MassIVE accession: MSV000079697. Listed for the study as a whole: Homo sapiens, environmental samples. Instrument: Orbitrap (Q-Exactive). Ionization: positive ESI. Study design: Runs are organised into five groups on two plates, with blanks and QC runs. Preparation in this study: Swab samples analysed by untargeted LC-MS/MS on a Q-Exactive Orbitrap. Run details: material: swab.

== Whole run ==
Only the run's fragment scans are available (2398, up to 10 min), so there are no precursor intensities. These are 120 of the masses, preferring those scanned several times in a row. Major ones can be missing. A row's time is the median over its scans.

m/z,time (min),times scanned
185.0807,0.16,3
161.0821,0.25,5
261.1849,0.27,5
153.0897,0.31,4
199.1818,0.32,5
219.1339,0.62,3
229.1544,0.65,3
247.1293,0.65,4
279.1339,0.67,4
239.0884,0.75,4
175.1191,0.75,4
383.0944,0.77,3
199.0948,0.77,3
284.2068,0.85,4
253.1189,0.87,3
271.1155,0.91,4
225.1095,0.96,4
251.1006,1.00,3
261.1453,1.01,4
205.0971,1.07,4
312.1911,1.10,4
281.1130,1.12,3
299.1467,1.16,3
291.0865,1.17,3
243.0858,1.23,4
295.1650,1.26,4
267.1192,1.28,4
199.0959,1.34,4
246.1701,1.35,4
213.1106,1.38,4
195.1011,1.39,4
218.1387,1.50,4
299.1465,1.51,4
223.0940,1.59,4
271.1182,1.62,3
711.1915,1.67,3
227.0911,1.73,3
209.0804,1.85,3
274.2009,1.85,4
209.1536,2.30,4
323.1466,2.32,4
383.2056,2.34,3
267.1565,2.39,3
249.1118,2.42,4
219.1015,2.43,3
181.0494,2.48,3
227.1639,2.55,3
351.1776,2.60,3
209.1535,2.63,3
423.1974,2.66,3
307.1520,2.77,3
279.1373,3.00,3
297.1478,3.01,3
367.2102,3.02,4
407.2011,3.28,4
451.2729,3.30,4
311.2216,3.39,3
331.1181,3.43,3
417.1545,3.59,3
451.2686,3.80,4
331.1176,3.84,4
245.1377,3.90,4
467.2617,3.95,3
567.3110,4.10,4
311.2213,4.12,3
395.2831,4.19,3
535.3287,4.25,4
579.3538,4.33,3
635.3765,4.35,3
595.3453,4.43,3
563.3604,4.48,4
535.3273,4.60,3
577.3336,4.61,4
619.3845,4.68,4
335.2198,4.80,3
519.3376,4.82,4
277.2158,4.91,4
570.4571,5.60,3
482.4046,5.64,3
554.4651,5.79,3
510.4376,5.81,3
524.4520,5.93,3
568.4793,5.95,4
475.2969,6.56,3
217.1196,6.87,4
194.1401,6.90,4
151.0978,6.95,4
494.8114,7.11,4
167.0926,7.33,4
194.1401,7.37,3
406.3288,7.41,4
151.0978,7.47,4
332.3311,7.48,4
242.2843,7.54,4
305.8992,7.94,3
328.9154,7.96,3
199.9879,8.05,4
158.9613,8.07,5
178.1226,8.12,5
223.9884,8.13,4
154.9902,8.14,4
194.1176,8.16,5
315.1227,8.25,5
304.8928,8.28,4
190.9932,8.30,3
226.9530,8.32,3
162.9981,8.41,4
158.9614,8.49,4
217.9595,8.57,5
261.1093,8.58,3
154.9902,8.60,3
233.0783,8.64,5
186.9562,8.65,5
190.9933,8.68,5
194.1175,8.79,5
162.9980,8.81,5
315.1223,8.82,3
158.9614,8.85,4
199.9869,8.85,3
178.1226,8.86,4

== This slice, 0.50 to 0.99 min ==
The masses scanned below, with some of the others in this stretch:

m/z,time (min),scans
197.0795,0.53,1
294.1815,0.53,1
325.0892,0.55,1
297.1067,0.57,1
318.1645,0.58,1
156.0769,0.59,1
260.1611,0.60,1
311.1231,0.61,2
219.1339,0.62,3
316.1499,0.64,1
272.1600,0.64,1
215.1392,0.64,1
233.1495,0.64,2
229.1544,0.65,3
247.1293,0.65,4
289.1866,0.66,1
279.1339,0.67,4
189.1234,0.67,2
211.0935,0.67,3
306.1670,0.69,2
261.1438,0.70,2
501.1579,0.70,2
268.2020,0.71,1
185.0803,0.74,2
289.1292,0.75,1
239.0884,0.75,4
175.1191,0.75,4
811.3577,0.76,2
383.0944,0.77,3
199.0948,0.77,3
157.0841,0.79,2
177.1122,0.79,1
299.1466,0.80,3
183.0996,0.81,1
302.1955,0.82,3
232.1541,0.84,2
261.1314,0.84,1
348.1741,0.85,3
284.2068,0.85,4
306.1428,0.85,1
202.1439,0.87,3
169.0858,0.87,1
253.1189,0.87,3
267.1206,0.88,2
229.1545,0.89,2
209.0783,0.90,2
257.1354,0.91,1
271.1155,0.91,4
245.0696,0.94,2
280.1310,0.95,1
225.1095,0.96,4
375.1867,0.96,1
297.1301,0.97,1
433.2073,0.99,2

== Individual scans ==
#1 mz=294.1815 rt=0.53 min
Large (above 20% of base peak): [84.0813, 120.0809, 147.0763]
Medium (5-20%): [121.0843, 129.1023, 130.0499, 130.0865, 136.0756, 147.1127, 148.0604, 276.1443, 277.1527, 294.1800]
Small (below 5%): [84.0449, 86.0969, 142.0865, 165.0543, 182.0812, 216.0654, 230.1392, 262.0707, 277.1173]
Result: Ion C15H24N3O3+, likely [M+H]+ of C15H23N3O3; structure open. Likely class: Carboxylic acids and derivatives.
Possible structures for C15H23N3O3 [M+H]+ (probability):
Lysylphenylalanine, NCCCCC(N)C(=O)NC(Cc1ccccc1)C(=O)O, p=47%
phenylalanyllysine, NCCCCC(NC(=O)C(N)Cc1ccccc1)C(=O)O, p=11%
not listed, p=42%

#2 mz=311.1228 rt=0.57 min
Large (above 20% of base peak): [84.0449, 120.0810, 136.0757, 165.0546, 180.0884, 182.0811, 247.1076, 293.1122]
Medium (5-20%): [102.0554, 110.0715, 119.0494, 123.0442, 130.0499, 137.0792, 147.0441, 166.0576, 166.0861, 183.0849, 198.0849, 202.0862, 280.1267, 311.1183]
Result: Peaks explained: 182.0811 C9H12NO3+, 165.0546 C9H9O3+, 136.0757 C8H10NO+, 84.0449 C4H6NO+. C14H18N2O6, seen as [M+H]+. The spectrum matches alpha-Glutamyl-Tyrosine, NC(CCC(=O)O)C(=O)NC(Cc1ccc(O)cc1)C(=O)O (MSI level 2). (Organic acids and derivatives > Carboxylic acids and derivatives)

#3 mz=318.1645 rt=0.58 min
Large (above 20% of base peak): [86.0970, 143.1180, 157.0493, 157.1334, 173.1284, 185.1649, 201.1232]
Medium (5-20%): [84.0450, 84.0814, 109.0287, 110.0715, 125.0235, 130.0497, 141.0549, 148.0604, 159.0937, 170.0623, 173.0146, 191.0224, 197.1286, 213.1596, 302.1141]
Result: Ion C13H24N3O6+, likely [M+H]+ of C13H23N3O6; structure open.

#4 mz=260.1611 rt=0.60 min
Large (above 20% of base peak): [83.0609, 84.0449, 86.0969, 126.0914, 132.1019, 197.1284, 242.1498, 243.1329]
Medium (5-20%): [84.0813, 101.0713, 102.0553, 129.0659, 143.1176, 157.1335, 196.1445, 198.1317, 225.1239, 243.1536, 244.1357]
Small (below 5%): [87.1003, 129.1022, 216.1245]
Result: Ion C11H22N3O4+, likely [M+H]+ of C11H21N3O4; structure open. Likely class: Carboxylic acids and derivatives.
Possible structures for C11H21N3O4 [M+H]+ (probability):
Gln-Ile, CCC(C)C(NC(=O)C(N)CCC(N)=O)C(=O)O, p=10%
Gln-Leu, CC(C)CC(NC(=O)C(N)CCC(N)=O)C(=O)O, p=6%
not listed, p=84%

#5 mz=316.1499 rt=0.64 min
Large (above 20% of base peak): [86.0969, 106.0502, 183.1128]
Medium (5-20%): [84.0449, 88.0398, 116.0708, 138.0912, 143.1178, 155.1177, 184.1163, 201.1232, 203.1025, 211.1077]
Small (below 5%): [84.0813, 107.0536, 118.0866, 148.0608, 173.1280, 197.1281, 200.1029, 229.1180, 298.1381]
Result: Ion formula C13H22N3O6+; adduct and structure open.

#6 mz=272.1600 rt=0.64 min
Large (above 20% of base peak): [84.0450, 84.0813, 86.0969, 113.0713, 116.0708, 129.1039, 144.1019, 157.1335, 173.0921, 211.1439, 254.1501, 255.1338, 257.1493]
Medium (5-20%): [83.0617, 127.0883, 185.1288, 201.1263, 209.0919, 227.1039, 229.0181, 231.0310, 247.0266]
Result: Peaks explained: 116.0708 C5H10NO2+, 86.0969 C5H12N+. Ion formula C12H22N3O4+; adduct and structure open.

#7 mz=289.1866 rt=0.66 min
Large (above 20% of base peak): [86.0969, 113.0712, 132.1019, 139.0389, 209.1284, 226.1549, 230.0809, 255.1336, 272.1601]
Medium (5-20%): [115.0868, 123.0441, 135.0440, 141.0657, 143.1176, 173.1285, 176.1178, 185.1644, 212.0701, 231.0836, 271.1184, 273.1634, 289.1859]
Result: Ion formula probably C12H25N4O4+.

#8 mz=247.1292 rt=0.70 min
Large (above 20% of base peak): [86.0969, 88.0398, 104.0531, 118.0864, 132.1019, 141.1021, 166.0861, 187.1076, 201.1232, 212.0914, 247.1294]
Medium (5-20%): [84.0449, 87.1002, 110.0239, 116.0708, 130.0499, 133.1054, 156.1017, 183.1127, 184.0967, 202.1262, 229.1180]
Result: Precursor loses H2O + NH3 to 212.0914, CH2O2 to 201.1232, C2H4O2 to 187.1076, C5H7NO3 to 118.0864. Fragment formulas: 201.1232 C9H17N2O3+, 132.1019 C6H14NO2+, 86.0969 C5H12N+. Ion C10H19N2O5+, likely [M+H]+ of C10H18N2O5; structure open. Likely class: Carboxylic acids and derivatives.

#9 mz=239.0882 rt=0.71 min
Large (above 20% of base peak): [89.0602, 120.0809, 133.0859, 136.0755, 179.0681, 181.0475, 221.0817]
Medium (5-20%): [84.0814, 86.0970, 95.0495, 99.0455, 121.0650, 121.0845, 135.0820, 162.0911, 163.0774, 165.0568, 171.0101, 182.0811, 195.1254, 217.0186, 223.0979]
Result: Precursor loses C2H4O2 to 179.0681. Fragments with one fitting formula: 95.0495 C6H7O+, 89.0602 C4H9O2+.

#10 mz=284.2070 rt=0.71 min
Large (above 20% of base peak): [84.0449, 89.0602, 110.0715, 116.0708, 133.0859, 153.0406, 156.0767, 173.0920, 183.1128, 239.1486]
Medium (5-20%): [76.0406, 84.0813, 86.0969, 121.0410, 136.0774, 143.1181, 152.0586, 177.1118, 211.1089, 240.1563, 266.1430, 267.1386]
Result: Precursor loses C2H7N to 239.1486. Ion formula C12H30NO6+; adduct and structure open. Likely class: Organooxygen compounds. A better scan would help confirm this.

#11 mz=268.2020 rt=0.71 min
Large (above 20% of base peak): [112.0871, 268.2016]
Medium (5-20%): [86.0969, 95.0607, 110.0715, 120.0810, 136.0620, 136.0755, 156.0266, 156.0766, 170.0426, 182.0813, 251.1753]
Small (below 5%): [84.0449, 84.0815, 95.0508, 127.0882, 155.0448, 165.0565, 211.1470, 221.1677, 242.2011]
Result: Precursor loses NH3 to 251.1753. Fragments with one fitting formula: 156.0766 C6H10N3O2+, 120.0810 C8H10N+, 95.0607 C5H7N2+, 86.0969 C5H12N+, 84.0815 C5H10N+. Tentative formulas, best first: C14H26N3O2+, score 0.89. If right, neutral C14H25N3O2, [M+H]+.

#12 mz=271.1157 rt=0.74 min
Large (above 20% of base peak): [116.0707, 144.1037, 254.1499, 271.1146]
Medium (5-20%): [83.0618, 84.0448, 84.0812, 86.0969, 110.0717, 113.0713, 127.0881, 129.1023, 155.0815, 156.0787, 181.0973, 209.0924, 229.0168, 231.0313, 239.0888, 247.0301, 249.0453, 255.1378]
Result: Precursor loses CH4O to 239.0888. Fragments with one fitting formula: 116.0707 C5H10NO2+, 113.0713 C5H9N2O+, 86.0969 C5H12N+, 84.0812 C5H10N+, 84.0448 C4H6NO+.

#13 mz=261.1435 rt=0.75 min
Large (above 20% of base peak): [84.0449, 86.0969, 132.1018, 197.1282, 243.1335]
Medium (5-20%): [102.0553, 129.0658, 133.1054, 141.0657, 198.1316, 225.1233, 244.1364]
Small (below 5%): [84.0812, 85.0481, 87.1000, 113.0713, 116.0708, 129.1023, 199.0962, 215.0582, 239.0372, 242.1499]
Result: Fragments: 243.1335 C11H19N2O4+, 197.1282 C10H17N2O2+, 132.1018 C6H14NO2+, 102.0553 C4H8NO2+, 86.0969 C5H12N+, 84.0449 C4H6NO+. Ion C11H21N2O5+, likely [M+H]+ of C11H20N2O5; structure open. Likely class: Carboxylic acids and derivatives.
Possible structures for C11H20N2O5 [M+H]+ (probability):
glutamylisoleucine, CCC(C)C(NC(=O)C(N)CCC(=O)O)C(=O)O, p=43%
Glu-Leu, CC(C)CC(NC(=O)C(N)CCC(=O)O)C(=O)O, p=3%
gamma-Glu-Ile, CCC(C)C(NC(=O)CCC(N)C(=O)O)C(=O)O, p=3%
not listed, p=51%

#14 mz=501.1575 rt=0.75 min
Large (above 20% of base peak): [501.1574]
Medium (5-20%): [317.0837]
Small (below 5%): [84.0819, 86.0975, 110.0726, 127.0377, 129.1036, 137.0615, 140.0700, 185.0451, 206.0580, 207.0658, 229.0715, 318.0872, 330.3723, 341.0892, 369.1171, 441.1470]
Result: Precursor loses C5H8O4 to 369.1171. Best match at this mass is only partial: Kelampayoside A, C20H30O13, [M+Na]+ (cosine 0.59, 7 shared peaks).

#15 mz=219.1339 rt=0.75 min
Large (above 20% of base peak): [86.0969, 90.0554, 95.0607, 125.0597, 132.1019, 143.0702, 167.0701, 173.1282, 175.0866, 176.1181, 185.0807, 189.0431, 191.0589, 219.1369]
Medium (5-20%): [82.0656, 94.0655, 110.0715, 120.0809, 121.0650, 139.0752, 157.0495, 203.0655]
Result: Precursor loses CH2O2 to 173.1282. Peaks explained: 173.1282 C8H17N2O2+, 143.0702 C7H11O3+, 132.1019 C6H14NO2+, 125.0597 C7H9O2+, 95.0607 C5H7N2+, 86.0969 C5H12N+. Ion formula probably C9H19N2O4+.

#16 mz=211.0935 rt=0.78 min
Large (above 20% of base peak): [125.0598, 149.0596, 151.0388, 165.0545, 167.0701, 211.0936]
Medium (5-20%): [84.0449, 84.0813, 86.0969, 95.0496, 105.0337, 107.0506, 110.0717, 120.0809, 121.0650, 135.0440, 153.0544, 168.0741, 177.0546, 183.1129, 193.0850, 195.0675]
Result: Not annotated.

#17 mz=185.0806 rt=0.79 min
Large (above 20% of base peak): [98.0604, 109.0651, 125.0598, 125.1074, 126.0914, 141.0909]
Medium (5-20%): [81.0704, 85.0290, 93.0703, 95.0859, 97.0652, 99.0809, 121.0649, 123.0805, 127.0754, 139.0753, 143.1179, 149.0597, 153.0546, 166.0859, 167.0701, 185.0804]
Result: Precursor loses CO2 to 141.0909, CH2O2 to 139.0753, C2H4O2 to 125.0598, CH2O2 + H2O to 121.0649. Ion formula C9H13O4+; adduct and structure open.

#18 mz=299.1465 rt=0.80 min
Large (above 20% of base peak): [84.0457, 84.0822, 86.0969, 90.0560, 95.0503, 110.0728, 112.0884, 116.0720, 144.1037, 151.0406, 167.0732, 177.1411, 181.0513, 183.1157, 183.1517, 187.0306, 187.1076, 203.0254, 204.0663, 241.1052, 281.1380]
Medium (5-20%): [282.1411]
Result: Fragments with one fitting formula: 86.0969 C5H12N+.

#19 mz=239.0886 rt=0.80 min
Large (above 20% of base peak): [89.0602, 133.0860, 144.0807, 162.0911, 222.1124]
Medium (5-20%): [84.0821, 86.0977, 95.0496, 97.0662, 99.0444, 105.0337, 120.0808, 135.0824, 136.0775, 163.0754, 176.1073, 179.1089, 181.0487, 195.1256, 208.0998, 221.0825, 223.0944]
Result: Fragments with one fitting formula: 144.0807 C10H10N+, 120.0808 C8H10N+, 99.0444 C5H7O2+, 95.0496 C6H7O+, 89.0602 C4H9O2+.

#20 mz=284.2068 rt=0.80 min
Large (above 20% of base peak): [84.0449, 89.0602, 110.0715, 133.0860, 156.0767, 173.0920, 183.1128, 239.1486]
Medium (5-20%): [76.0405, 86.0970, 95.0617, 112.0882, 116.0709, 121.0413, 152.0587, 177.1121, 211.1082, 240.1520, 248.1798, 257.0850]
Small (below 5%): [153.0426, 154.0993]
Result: Precursor loses C2H7N to 239.1486. Ion formula C12H30NO6+; adduct and structure open. Likely class: Organooxygen compounds. A better scan would help confirm this.

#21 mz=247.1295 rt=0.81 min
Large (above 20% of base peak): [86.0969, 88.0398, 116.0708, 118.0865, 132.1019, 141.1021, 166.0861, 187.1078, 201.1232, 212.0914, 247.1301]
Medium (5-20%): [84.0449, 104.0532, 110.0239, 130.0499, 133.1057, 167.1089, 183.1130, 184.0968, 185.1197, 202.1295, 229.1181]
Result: Precursor loses CH2O2 to 201.1232, C2H4O2 to 187.1078, CH2O2 + H2O to 183.1130, C5H7NO3 to 118.0865. Ion C10H19N2O5+, likely [M+H]+ of C10H18N2O5; structure open. Likely class: Carboxylic acids and derivatives.

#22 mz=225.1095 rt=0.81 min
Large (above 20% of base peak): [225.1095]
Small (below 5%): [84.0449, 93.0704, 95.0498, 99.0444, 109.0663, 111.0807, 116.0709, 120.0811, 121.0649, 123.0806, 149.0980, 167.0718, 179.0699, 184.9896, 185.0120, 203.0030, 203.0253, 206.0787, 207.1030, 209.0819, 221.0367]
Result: Fragments with one fitting formula: 120.0811 C8H10N+, 116.0709 C5H10NO2+, 111.0807 C7H11O+, 99.0444 C5H7O2+.

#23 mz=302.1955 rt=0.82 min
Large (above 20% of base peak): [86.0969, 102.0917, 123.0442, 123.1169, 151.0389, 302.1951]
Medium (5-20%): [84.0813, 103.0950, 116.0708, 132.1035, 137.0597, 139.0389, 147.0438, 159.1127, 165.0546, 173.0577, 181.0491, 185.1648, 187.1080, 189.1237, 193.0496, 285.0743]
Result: Assigned product ions: 151.0389 C8H7O3+, 102.0917 C5H12NO+. [M+H]+ of C15H27NO5; best candidate, uncertain: CC1(C)CC(OC(=O)CCC(=O)O)CC(C)(C)N1CCO.
Possible structures for C15H27NO5 [M+H]+ (probability):
CC1(C)CC(OC(=O)CCC(=O)O)CC(C)(C)N1CCO, p=67%
not listed, p=33%

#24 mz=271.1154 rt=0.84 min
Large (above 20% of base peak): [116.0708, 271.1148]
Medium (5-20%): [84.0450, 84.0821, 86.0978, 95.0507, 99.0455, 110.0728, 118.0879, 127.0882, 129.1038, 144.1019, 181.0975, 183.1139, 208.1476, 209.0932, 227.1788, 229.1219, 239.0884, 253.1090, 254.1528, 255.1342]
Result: Precursor loses CH4O to 239.0884. Fragments with one fitting formula: 116.0708 C5H10NO2+, 84.0450 C4H6NO+.

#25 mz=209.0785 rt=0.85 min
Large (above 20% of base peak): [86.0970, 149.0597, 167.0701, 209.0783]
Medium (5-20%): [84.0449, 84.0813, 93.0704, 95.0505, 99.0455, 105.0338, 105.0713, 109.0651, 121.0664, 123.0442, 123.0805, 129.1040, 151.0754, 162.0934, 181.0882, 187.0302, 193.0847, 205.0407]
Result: Fragments with one fitting formula: 109.0651 C7H9O+, 93.0704 C7H9+, 84.0449 C4H6NO+.

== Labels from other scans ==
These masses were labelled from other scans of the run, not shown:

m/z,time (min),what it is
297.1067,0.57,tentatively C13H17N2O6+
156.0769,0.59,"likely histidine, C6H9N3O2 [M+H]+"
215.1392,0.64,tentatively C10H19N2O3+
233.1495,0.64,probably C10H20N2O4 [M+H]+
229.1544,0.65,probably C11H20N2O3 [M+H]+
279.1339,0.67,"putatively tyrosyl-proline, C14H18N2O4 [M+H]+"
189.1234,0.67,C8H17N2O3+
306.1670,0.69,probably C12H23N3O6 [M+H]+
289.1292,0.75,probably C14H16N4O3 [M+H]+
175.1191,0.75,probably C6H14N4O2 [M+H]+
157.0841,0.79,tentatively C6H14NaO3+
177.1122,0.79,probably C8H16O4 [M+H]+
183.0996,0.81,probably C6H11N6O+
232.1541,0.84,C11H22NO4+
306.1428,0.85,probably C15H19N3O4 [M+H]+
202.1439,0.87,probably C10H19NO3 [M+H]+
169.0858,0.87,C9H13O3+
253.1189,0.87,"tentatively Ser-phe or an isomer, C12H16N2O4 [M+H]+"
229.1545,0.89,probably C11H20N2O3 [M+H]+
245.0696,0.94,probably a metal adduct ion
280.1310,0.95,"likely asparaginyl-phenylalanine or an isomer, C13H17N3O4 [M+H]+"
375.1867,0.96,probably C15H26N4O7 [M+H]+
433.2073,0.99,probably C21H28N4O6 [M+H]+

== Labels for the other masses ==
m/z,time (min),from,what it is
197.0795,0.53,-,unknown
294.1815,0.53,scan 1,probably C15H23N3O3 [M+H]+
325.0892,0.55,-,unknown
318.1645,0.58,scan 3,probably C13H23N3O6 [M+H]+
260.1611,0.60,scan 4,probably C11H21N3O4 [M+H]+
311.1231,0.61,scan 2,"putatively alpha-Glutamyl-Tyrosine, C14H18N2O6 [M+H]+"
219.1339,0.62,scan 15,tentatively C9H19N2O4+
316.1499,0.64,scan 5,C13H22N3O6+
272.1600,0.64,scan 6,C12H22N3O4+
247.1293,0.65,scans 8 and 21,probably C10H18N2O5 [M+H]+
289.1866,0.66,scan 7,tentatively C12H25N4O4+
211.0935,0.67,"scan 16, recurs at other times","unknown (perhaps background, or a peak's tail)"
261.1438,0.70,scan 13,probably C11H20N2O5 [M+H]+
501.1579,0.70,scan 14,unknown
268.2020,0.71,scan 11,unknown
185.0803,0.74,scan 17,C9H13O4+
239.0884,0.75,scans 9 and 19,unknown
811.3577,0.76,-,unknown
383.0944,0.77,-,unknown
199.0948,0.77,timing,probably [M+Na]+ of the molecule that gives 177.1122 (C8H16O4)
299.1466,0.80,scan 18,unknown
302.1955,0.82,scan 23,"tentatively CC1(C)CC(OC(=O)CCC(=O)O)CC(C)(C)N1CCO, C15H27NO5 [M+H]+, usually a lab contaminant"
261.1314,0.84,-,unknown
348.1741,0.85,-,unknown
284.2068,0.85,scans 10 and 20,probably C12H30NO6+
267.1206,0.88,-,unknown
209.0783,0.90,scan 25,unknown
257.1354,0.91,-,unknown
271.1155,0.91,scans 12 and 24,unknown
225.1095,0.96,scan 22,unknown
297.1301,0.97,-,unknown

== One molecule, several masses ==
- At 0.79 min, 2 masses probably come from one molecule, C8H16O4: 177.1122 [M+H]+ and 199.0948 [M+Na]+.